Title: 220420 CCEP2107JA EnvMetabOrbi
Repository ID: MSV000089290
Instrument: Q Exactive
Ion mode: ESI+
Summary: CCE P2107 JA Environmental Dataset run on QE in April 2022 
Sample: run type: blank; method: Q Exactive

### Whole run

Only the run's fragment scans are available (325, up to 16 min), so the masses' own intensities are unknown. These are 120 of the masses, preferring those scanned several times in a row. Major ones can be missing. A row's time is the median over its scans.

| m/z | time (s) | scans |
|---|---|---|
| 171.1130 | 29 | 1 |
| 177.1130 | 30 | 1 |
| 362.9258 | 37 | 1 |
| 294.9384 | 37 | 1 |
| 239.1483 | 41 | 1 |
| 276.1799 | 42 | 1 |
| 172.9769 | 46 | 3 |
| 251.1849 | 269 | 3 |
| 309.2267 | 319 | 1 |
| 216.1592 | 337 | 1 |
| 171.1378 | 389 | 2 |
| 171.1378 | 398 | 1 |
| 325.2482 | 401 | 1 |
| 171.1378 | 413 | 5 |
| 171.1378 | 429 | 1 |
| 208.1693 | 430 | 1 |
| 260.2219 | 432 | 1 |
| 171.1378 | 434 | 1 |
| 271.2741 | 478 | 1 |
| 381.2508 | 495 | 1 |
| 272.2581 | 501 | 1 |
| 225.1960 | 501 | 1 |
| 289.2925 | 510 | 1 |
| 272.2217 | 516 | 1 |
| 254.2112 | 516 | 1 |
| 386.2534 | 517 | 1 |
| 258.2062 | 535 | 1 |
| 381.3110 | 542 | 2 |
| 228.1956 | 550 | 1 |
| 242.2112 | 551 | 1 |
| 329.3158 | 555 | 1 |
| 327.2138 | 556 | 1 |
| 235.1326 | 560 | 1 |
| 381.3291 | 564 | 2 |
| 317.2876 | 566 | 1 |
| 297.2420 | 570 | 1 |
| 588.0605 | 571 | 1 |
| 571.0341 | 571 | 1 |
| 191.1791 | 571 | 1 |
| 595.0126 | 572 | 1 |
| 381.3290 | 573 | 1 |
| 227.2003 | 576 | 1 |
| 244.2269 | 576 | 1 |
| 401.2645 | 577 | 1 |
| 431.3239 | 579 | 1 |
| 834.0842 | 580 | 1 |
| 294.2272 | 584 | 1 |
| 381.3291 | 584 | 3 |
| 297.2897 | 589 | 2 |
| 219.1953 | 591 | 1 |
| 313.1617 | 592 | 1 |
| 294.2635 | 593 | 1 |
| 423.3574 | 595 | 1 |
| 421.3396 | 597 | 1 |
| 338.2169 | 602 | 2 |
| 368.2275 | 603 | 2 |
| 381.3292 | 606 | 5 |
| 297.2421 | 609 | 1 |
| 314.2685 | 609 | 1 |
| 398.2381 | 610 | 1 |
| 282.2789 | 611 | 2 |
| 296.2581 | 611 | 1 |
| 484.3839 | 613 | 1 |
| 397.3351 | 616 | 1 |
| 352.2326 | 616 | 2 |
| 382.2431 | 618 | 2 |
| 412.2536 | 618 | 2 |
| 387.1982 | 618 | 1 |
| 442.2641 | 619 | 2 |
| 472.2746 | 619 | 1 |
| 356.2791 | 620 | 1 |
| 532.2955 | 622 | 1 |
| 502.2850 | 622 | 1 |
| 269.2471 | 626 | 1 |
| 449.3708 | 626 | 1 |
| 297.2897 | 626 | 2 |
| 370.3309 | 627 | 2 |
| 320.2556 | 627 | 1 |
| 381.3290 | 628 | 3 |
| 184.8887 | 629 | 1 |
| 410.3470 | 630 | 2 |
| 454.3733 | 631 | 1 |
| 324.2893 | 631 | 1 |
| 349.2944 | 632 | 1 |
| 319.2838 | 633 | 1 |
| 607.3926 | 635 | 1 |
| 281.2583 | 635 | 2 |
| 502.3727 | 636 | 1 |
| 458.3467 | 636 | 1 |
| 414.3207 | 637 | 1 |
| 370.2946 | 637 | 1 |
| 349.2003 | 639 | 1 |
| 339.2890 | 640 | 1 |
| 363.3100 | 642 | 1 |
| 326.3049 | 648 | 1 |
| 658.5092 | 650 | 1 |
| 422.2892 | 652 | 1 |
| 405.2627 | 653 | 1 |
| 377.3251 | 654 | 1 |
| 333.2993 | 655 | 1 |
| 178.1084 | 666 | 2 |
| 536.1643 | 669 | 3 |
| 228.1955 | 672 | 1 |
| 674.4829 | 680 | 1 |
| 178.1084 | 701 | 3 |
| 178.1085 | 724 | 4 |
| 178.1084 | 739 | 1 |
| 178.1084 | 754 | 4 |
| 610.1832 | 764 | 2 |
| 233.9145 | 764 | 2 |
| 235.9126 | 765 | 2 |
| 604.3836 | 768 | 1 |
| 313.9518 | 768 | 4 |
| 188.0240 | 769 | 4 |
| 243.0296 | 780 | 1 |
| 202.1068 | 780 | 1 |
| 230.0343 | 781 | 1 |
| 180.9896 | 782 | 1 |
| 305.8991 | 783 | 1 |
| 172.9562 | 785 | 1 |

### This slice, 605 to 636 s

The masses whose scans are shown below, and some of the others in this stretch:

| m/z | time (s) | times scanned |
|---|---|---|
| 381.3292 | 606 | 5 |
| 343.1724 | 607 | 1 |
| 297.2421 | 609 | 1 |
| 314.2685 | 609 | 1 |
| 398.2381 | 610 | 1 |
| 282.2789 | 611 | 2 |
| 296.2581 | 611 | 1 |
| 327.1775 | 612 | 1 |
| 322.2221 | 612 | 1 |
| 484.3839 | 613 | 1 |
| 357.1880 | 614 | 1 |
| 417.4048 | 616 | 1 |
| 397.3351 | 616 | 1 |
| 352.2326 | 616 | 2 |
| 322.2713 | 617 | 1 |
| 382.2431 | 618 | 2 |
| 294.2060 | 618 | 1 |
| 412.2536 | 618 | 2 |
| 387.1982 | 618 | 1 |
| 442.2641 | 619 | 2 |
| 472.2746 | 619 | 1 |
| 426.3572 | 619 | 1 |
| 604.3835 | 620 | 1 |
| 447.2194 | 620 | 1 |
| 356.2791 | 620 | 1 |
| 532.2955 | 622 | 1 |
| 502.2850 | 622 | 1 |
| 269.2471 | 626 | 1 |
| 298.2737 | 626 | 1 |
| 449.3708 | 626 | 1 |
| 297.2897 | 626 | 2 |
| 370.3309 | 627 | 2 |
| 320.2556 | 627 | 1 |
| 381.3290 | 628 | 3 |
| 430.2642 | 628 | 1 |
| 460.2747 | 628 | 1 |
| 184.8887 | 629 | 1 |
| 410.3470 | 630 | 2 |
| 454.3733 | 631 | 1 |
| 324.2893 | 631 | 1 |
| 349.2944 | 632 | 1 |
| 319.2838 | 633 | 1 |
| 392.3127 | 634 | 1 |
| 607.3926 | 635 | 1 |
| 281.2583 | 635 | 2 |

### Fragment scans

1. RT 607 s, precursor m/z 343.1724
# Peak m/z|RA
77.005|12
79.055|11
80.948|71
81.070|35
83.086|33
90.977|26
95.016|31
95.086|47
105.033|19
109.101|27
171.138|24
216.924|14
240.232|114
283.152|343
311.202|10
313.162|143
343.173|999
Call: C15H28NaO7+; most likely C15H28O7 as [M+Na]+. No structure assigned. This ion alone may not settle the call. (p = 0.90).
Fragment ions:
m/z 343.173 C15H28NaO7+ (precursor)
m/z 313.162 C14H26NaO6+ (CH2O lost)
m/z 283.152 C13H24NaO5+ (C2H4O2 lost)
m/z 171.138 C10H19O2+ (C5H9NaO5 lost)
m/z 109.101 C8H13+
m/z 105.033 C7H5O+
m/z 95.086 C7H11+
m/z 83.086 C6H11+
m/z 81.070 C6H9+

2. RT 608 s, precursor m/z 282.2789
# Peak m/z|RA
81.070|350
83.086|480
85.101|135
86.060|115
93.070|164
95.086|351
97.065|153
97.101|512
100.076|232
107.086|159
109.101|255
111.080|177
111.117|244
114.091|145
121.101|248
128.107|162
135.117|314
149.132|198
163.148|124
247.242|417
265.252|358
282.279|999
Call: A weak lead: FA 18:1 amide, C18H35NO, [M+H]+. (p = 0.52).
Fragment ions:
m/z 282.279 C18H36NO+ (precursor)
m/z 265.252 C18H33O+ (NH3 lost)
m/z 247.242 C18H31+ (H2O + NH3 lost)
m/z 149.132 C11H17+
m/z 135.117 C10H15+
m/z 128.107 C7H14NO+ (C11H22 lost)
m/z 121.101 C9H13+
m/z 114.091 C6H12NO+ (C12H24 lost)
m/z 111.117 C8H15+ (C10H21NO lost)
m/z 111.080 C7H11O+ (C11H25N lost)
m/z 109.101 C8H13+ (C10H23NO lost)
m/z 107.086 C8H11+
m/z 100.076 C5H10NO+ (C13H26 lost)
m/z 97.101 C7H13+ (C11H23NO lost)
m/z 97.065 C6H9O+ (C12H27N lost)
m/z 95.086 C7H11+ (C11H25NO lost)
m/z 93.070 C7H9+
m/z 86.060 C4H8NO+ (C14H28 lost)
m/z 85.101 C6H13+ (C12H23NO lost)
m/z 83.086 C6H11+ (C12H25NO lost)
m/z 81.070 C6H9+

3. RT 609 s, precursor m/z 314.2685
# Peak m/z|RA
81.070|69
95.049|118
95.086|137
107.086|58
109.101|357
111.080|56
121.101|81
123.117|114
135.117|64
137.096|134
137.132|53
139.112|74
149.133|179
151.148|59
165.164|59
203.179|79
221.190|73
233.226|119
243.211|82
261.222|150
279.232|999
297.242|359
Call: C18H36NO3+; most likely C18H32O3 as [M+NH4]+. No structure assigned. (p = 0.98).
Fragment ions:
m/z 297.242 C18H33O3+ (NH3 lost)
m/z 279.232 C18H31O2+ (H2O + NH3 lost)
m/z 261.222 C18H29O+ (2 H2O + NH3 lost)
m/z 243.211 C18H27+
m/z 233.226 C17H29+
m/z 221.190 C15H25O+
m/z 203.179 C15H23+
m/z 165.164 C12H21+ (C6H15NO3 lost)
m/z 151.148 C11H19+ (C7H17NO3 lost)
m/z 149.133 C11H17+
m/z 139.112 C9H15O+ (C9H21NO2 lost)
m/z 137.132 C10H17+ (C8H19NO3 lost)
m/z 137.096 C9H13O+
m/z 135.117 C10H15+
m/z 123.117 C9H15+ (C9H21NO3 lost)
m/z 121.101 C9H13+
m/z 111.080 C7H11O+
m/z 109.101 C8H13+
m/z 107.086 C8H11+
m/z 95.086 C7H11+
m/z 95.049 C6H7O+
m/z 81.070 C6H9+

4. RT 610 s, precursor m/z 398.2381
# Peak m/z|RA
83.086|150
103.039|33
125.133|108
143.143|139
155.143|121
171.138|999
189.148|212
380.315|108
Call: Candidate ion formulas, none certain: C17H36NO9+ 0.53. If right, neutral C17H32O9, [M+NH4]+. Under C17H36NO9+: peaks explained: 189.148 C10H21O3+, 171.138 C10H19O2+, 155.143 C10H19O+, 143.143 C9H19O+, 125.133 C9H17+, 83.086 C6H11+.

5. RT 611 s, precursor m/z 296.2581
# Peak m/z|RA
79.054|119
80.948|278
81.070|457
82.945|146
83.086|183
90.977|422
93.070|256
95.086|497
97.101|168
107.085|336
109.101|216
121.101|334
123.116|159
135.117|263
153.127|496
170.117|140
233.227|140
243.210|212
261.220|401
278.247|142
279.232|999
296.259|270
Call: Composition C18H34NO2+; not identified further. (p = 1.00).
Fragment ions:
m/z 296.259 C18H34NO2+ (precursor)
m/z 279.232 C18H31O2+ (NH3 lost)
m/z 278.247 C18H32NO+ (H2O lost)
m/z 243.210 C18H27+ (2 H2O + NH3 lost)
m/z 233.227 C17H29+ (CH5NO2 lost)
m/z 170.117 C9H16NO2+ (C9H18 lost)
m/z 153.127 C10H17O+ (C8H17NO lost)
m/z 135.117 C10H15+ (C8H19NO2 lost)
m/z 123.116 C9H15+ (C9H19NO2 lost)
m/z 121.101 C9H13+ (C9H21NO2 lost)
m/z 109.101 C8H13+ (C10H21NO2 lost)
m/z 107.085 C8H11+ (C10H23NO2 lost)
m/z 97.101 C7H13+ (C11H21NO2 lost)
m/z 95.086 C7H11+
m/z 93.070 C7H9+
m/z 83.086 C6H11+
m/z 81.070 C6H9+
m/z 79.054 C6H7+

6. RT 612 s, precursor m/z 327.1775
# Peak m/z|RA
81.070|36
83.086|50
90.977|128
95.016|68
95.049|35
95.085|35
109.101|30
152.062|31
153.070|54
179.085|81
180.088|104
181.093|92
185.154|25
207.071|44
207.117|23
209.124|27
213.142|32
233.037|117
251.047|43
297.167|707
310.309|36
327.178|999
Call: C15H28NaO6+; most likely C15H28O6 as [M+Na]+. No structure assigned. This ion alone may not settle the call. (p = 0.91).
Fragment ions:
m/z 327.178 C15H28NaO6+ (precursor)
m/z 297.167 C14H26NaO5+ (CH2O lost)
m/z 153.070 C12H9+
m/z 109.101 C8H13+
m/z 95.085 C7H11+
m/z 95.049 C6H7O+
m/z 83.086 C6H11+
m/z 81.070 C6H9+

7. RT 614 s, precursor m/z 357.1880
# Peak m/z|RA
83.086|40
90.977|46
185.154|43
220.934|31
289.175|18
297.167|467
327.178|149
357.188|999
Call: C16H30NaO7+; most likely C16H30O7 as [M+Na]+. No structure assigned. (p = 0.74).
Fragment ions:
m/z 357.188 C16H30NaO7+ (precursor)
m/z 327.178 C15H28NaO6+ (CH2O lost)
m/z 297.167 C14H26NaO5+ (C2H4O2 lost)
m/z 185.154 C11H21O2+ (C5H9NaO5 lost)
m/z 83.086 C6H11+

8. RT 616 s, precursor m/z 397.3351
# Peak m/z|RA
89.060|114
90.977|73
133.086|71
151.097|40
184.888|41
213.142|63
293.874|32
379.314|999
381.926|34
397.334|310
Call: Low-mass fragments fit 133.086 C6H13O3+, 89.060 C4H9O2+.

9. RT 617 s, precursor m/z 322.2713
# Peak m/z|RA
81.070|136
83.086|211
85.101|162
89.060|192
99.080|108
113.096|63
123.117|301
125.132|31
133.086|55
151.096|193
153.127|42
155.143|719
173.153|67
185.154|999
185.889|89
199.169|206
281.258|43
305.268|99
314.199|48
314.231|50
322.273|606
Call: Low-mass fragments fit 173.153 C10H21O2+, 155.143 C10H19O+, 151.096 C6H15O4+, 133.086 C6H13O3+, 113.096 C7H13O+, 99.080 C6H11O+, 89.060 C4H9O2+, 85.101 C6H13+, 83.086 C6H11+, 81.070 C6H9+.

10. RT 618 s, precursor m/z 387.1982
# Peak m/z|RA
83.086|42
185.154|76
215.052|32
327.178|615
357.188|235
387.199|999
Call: Tentative composition C17H32NaO8+. (p = 0.70).
Fragment ions:
m/z 387.199 C17H32NaO8+ (precursor)
m/z 357.188 C16H30NaO7+ (CH2O lost)
m/z 327.178 C15H28NaO6+ (C2H4O2 lost)
m/z 215.052 C7H12NaO6+ (C10H20O2 lost)
m/z 185.154 C11H21O2+
m/z 83.086 C6H11+

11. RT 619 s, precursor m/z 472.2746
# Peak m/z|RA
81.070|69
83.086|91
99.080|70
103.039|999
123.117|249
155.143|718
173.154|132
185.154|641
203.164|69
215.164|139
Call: C20H42NO11+; most likely C20H38O11 as [M+NH4]+. No structure assigned. (p = 0.86).
Fragment ions:
m/z 215.164 C12H23O3+
m/z 203.164 C11H23O3+
m/z 185.154 C11H21O2+
m/z 173.154 C10H21O2+
m/z 155.143 C10H19O+
m/z 123.117 C9H15+
m/z 103.039 C4H7O3+
m/z 99.080 C6H11O+
m/z 83.086 C6H11+
m/z 81.070 C6H9+

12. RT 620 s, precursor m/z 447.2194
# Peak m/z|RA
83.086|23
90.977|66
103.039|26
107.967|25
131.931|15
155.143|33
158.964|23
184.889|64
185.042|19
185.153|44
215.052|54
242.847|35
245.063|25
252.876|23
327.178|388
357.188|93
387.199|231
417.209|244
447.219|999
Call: C19H36NaO10+; most likely C19H36O10 as [M+Na]+. No structure assigned. This ion alone may not settle the call. (p = 0.72).
Fragment ions:
m/z 447.219 C19H36NaO10+ (precursor)
m/z 417.209 C18H34NaO9+ (CH2O lost)
m/z 387.199 C17H32NaO8+ (C2H4O2 lost)
m/z 357.188 C16H30NaO7+ (C3H6O3 lost)
m/z 327.178 C15H28NaO6+ (C4H8O4 lost)
m/z 245.063 C8H14NaO7+
m/z 215.052 C7H12NaO6+
m/z 185.153 C11H21O2+
m/z 185.042 C6H10NaO5+
m/z 155.143 C10H19O+
m/z 103.039 C4H7O3+
m/z 83.086 C6H11+

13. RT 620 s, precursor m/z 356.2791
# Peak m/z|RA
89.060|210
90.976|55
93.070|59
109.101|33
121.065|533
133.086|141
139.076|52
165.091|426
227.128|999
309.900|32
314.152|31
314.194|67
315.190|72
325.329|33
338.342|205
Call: Tentatively CC(C)(C)CC(C)(C)c1ccc(OCCOCCOCCO)cc1 (C20H34O4, [M+NH4]+). (p = 0.62).
Fragment ions:
m/z 227.128 C12H19O4+ (C8H19N lost)
m/z 165.091 C10H13O2+
m/z 139.076 C8H11O2+
m/z 121.065 C8H9O+
m/z 93.070 C7H9+
Ranked candidates for C20H34O4 [M+NH4]+:
CC(C)(C)CC(C)(C)c1ccc(OCCOCCOCCO)cc1: 62%
CCCCCC(C)(C)c1ccc(OCCOCCOCCO)cc1: 6%
none of these: 32%

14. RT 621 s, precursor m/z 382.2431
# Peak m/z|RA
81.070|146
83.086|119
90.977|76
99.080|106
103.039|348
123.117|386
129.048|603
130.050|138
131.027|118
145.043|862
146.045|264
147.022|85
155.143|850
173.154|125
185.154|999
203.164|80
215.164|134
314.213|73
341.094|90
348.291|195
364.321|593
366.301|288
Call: C17H36NO8+; most likely C17H32O8 as [M+NH4]+. No structure assigned. This scan alone may not settle the call. (p = 0.79).
Fragment ions:
m/z 215.164 C12H23O3+ (C5H13NO5 lost)
m/z 203.164 C11H23O3+ (C6H13NO5 lost)
m/z 185.154 C11H21O2+ (C6H15NO6 lost)
m/z 173.154 C10H21O2+
m/z 155.143 C10H19O+
m/z 123.117 C9H15+
m/z 103.039 C4H7O3+
m/z 99.080 C6H11O+
m/z 83.086 C6H11+
m/z 81.070 C6H9+

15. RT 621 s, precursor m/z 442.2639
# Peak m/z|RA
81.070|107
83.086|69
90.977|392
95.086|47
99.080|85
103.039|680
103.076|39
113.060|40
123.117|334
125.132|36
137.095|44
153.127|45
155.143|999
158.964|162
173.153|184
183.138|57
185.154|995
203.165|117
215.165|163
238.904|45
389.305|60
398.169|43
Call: Appears at about the same time as scan 12, and together they fit one molecule, C19H36O10, as [M+Na]+ there and [M+NH4]+ here. The ion is then C19H40NO10+.
Fragment ions:
m/z 215.165 C12H23O3+
m/z 203.165 C11H23O3+
m/z 185.154 C11H21O2+
m/z 183.138 C11H19O2+
m/z 173.153 C10H21O2+
m/z 155.143 C10H19O+
m/z 153.127 C10H17O+
m/z 137.095 C9H13O+
m/z 123.117 C9H15+
m/z 103.039 C4H7O3+
m/z 99.080 C6H11O+
m/z 95.086 C7H11+
m/z 83.086 C6H11+
m/z 81.070 C6H9+

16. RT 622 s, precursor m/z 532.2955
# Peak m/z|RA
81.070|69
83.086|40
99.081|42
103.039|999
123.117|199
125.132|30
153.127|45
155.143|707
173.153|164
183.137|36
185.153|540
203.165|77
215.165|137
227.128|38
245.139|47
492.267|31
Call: Low-mass fragments fit 155.143 C10H19O+, 123.117 C9H15+, 103.039 C4H7O3+, 81.070 C6H9+.

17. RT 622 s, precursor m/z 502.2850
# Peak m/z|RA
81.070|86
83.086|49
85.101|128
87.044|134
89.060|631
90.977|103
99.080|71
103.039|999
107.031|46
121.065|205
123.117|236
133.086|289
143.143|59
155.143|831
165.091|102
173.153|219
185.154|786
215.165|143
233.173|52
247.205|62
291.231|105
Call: C21H44NO12+; most likely C21H40O12 as [M+NH4]+. No structure assigned. (p = 0.85).
Fragment ions:
m/z 291.231 C19H31O2+
m/z 247.205 C17H27O+
m/z 215.165 C12H23O3+
m/z 185.154 C11H21O2+
m/z 173.153 C10H21O2+
m/z 165.091 C10H13O2+
m/z 155.143 C10H19O+
m/z 143.143 C9H19O+
m/z 133.086 C6H13O3+
m/z 123.117 C9H15+
m/z 121.065 C8H9O+
m/z 103.039 C4H7O3+
m/z 99.080 C6H11O+
m/z 89.060 C4H9O2+
m/z 87.044 C4H7O2+
m/z 85.101 C6H13+
m/z 83.086 C6H11+
m/z 81.070 C6H9+

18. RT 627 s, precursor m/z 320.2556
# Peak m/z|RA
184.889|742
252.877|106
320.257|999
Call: Composition C18H35NNaO2+; not identified further. This ion alone may not settle the call.

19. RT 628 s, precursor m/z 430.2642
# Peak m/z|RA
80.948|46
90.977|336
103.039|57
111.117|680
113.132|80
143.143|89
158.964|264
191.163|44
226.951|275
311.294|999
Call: Low-mass fragments fit 143.143 C9H19O+, 113.132 C8H17+, 111.117 C8H15+, 103.039 C4H7O3+.

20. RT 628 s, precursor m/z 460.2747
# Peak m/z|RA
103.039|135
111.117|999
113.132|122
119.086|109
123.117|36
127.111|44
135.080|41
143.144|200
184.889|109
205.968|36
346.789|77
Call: Low-mass fragments fit 119.086 C9H11+, 113.132 C8H17+, 111.117 C8H15+, 103.039 C4H7O3+. Candidate ion formulas, none certain: C19H42NO11+ 0.11.

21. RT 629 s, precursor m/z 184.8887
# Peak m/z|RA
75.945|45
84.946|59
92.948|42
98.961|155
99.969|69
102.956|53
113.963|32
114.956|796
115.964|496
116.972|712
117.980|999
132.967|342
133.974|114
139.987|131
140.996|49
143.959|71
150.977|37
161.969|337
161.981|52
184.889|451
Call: Reads as inorganic or metal-containing ion. (p = 0.80)

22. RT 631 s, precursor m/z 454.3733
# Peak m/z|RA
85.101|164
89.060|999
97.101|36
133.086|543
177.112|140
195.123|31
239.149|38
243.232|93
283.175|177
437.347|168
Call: [M+NH4]+ of C23H48O7; a weak lead is CCCCCCCCCCCOCCOCCOCCOCCOCCOCCO or something close to it. (p = 0.66). Class: Organooxygen compounds.
Fragment ions:
m/z 437.347 C23H49O7+ (NH3 lost)
m/z 283.175 C12H27O7+ (C11H25N lost)
m/z 243.232 C15H31O2+
m/z 177.112 C8H17O4+
m/z 133.086 C6H13O3+
m/z 89.060 C4H9O2+
m/z 85.101 C6H13+

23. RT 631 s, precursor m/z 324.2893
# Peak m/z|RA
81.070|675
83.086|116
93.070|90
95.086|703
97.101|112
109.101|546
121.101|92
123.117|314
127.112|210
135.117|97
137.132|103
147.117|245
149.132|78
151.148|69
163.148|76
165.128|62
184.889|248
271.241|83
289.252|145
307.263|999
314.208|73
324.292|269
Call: C20H38NO2+; most likely C20H34O2 as [M+NH4]+. No structure assigned. (p = 0.82).
Fragment ions:
m/z 324.292 C20H38NO2+ (precursor)
m/z 307.263 C20H35O2+ (NH3 lost)
m/z 289.252 C20H33O+ (H2O + NH3 lost)
m/z 271.241 C20H31+ (2 H2O + NH3 lost)
m/z 165.128 C11H17O+ (C9H21NO lost)
m/z 163.148 C12H19+ (C8H19NO2 lost)
m/z 151.148 C11H19+ (C9H19NO2 lost)
m/z 149.132 C11H17+ (C9H21NO2 lost)
m/z 147.117 C11H15+
m/z 137.132 C10H17+ (C10H21NO2 lost)
m/z 135.117 C10H15+ (C10H23NO2 lost)
m/z 127.112 C8H15O+ (C12H23NO lost)
m/z 123.117 C9H15+
m/z 121.101 C9H13+
m/z 109.101 C8H13+
m/z 97.101 C7H13+
m/z 95.086 C7H11+
m/z 93.070 C7H9+
m/z 83.086 C6H11+
m/z 81.070 C6H9+

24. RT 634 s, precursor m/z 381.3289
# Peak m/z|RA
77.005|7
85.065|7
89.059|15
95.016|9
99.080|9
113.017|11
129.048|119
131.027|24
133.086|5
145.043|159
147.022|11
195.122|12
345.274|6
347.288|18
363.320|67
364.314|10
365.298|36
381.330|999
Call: Precursor loses H2O to 363.320. Low-mass fragments fit 99.080 C6H11O+, 89.059 C4H9O2+.

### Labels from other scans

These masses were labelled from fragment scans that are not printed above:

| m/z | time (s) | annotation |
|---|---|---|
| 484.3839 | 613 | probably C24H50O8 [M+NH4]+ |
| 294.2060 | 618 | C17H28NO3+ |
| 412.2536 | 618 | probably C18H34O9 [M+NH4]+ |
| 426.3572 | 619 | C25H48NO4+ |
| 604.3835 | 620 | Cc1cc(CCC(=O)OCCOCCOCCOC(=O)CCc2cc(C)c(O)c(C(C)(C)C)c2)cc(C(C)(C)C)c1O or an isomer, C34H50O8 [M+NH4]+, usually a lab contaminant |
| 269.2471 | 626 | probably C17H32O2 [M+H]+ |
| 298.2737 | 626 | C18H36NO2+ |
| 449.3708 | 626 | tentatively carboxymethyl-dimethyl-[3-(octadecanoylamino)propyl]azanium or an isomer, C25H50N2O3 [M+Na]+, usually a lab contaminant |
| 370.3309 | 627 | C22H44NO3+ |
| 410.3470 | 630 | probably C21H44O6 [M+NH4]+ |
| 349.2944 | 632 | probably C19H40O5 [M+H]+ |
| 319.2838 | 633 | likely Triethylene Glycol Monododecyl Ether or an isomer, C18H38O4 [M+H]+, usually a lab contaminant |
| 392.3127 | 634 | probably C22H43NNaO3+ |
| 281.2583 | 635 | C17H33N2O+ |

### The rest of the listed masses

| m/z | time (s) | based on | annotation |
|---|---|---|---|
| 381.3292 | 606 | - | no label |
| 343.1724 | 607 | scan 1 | probably C15H28O7 [M+Na]+ |
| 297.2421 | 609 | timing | probably [M+H]+ of the molecule that gives 314.2685 (C18H32O3) |
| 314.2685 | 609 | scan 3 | probably C18H32O3 [M+NH4]+ |
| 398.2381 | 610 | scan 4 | no label |
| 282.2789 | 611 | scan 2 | tentatively FA 18:1 amide, C18H35NO [M+H]+, usually a lab contaminant |
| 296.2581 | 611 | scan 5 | C18H34NO2+ |
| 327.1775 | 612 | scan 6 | probably C15H28O6 [M+Na]+ |
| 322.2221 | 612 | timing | probably [M+NH4]+ of the molecule that gives 327.1775 (C15H28O6) |
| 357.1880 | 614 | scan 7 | probably C16H30O7 [M+Na]+ |
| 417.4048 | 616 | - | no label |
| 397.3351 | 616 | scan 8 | no label |
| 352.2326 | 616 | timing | probably [M+NH4]+ of the molecule that gives 357.1880 (C16H30O7) |
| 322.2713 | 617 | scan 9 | no label |
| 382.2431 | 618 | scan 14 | probably C17H32O8 [M+NH4]+ |
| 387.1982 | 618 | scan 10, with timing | probably [M+Na]+ of the molecule that gives 382.2431 (C17H32O8) |
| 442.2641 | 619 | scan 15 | probably C19H36O10 [M+NH4]+ |
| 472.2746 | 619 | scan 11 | probably C20H38O11 [M+NH4]+ |
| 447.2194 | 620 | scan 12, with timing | probably [M+Na]+ of the molecule that gives 442.2641 (C19H36O10) |
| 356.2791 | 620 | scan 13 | tentatively CC(C)(C)CC(C)(C)c1ccc(OCCOCCOCCO)cc1, C20H34O4 [M+NH4]+, usually a lab contaminant |
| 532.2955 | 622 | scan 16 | no label |
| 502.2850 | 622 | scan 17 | probably C21H40O12 [M+NH4]+ |
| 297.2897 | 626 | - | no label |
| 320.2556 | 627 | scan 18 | probably C18H35NNaO2+ |
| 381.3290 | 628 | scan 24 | no label |
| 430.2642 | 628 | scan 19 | no label |
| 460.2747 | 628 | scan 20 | no label |
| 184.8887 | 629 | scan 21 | probably an inorganic or metal-containing ion |
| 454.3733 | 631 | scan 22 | tentatively CCCCCCCCCCCOCCOCCOCCOCCOCCOCCO or an isomer, C23H48O7 [M+NH4]+, usually a lab contaminant |
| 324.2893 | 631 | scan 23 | probably C20H34O2 [M+NH4]+ |
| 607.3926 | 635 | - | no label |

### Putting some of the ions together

- At 609 s, 2 masses probably come from one molecule, C18H32O3: 314.2685 [M+NH4]+ and 297.2421 [M+H]+.
- At 612 s, 2 masses probably come from one molecule, C15H28O6: 327.1775 [M+Na]+ and 322.2221 [M+NH4]+.
- At 614 s, 2 masses probably come from one molecule, C16H30O7: 357.1880 [M+Na]+ and 352.2326 [M+NH4]+.
- At 618 s, 2 masses probably come from one molecule, C17H32O8: 382.2431 [M+NH4]+ and 387.1982 [M+Na]+.
- At 619 s, 2 masses probably come from one molecule, C19H36O10: 442.2641 [M+NH4]+ and 447.2194 [M+Na]+.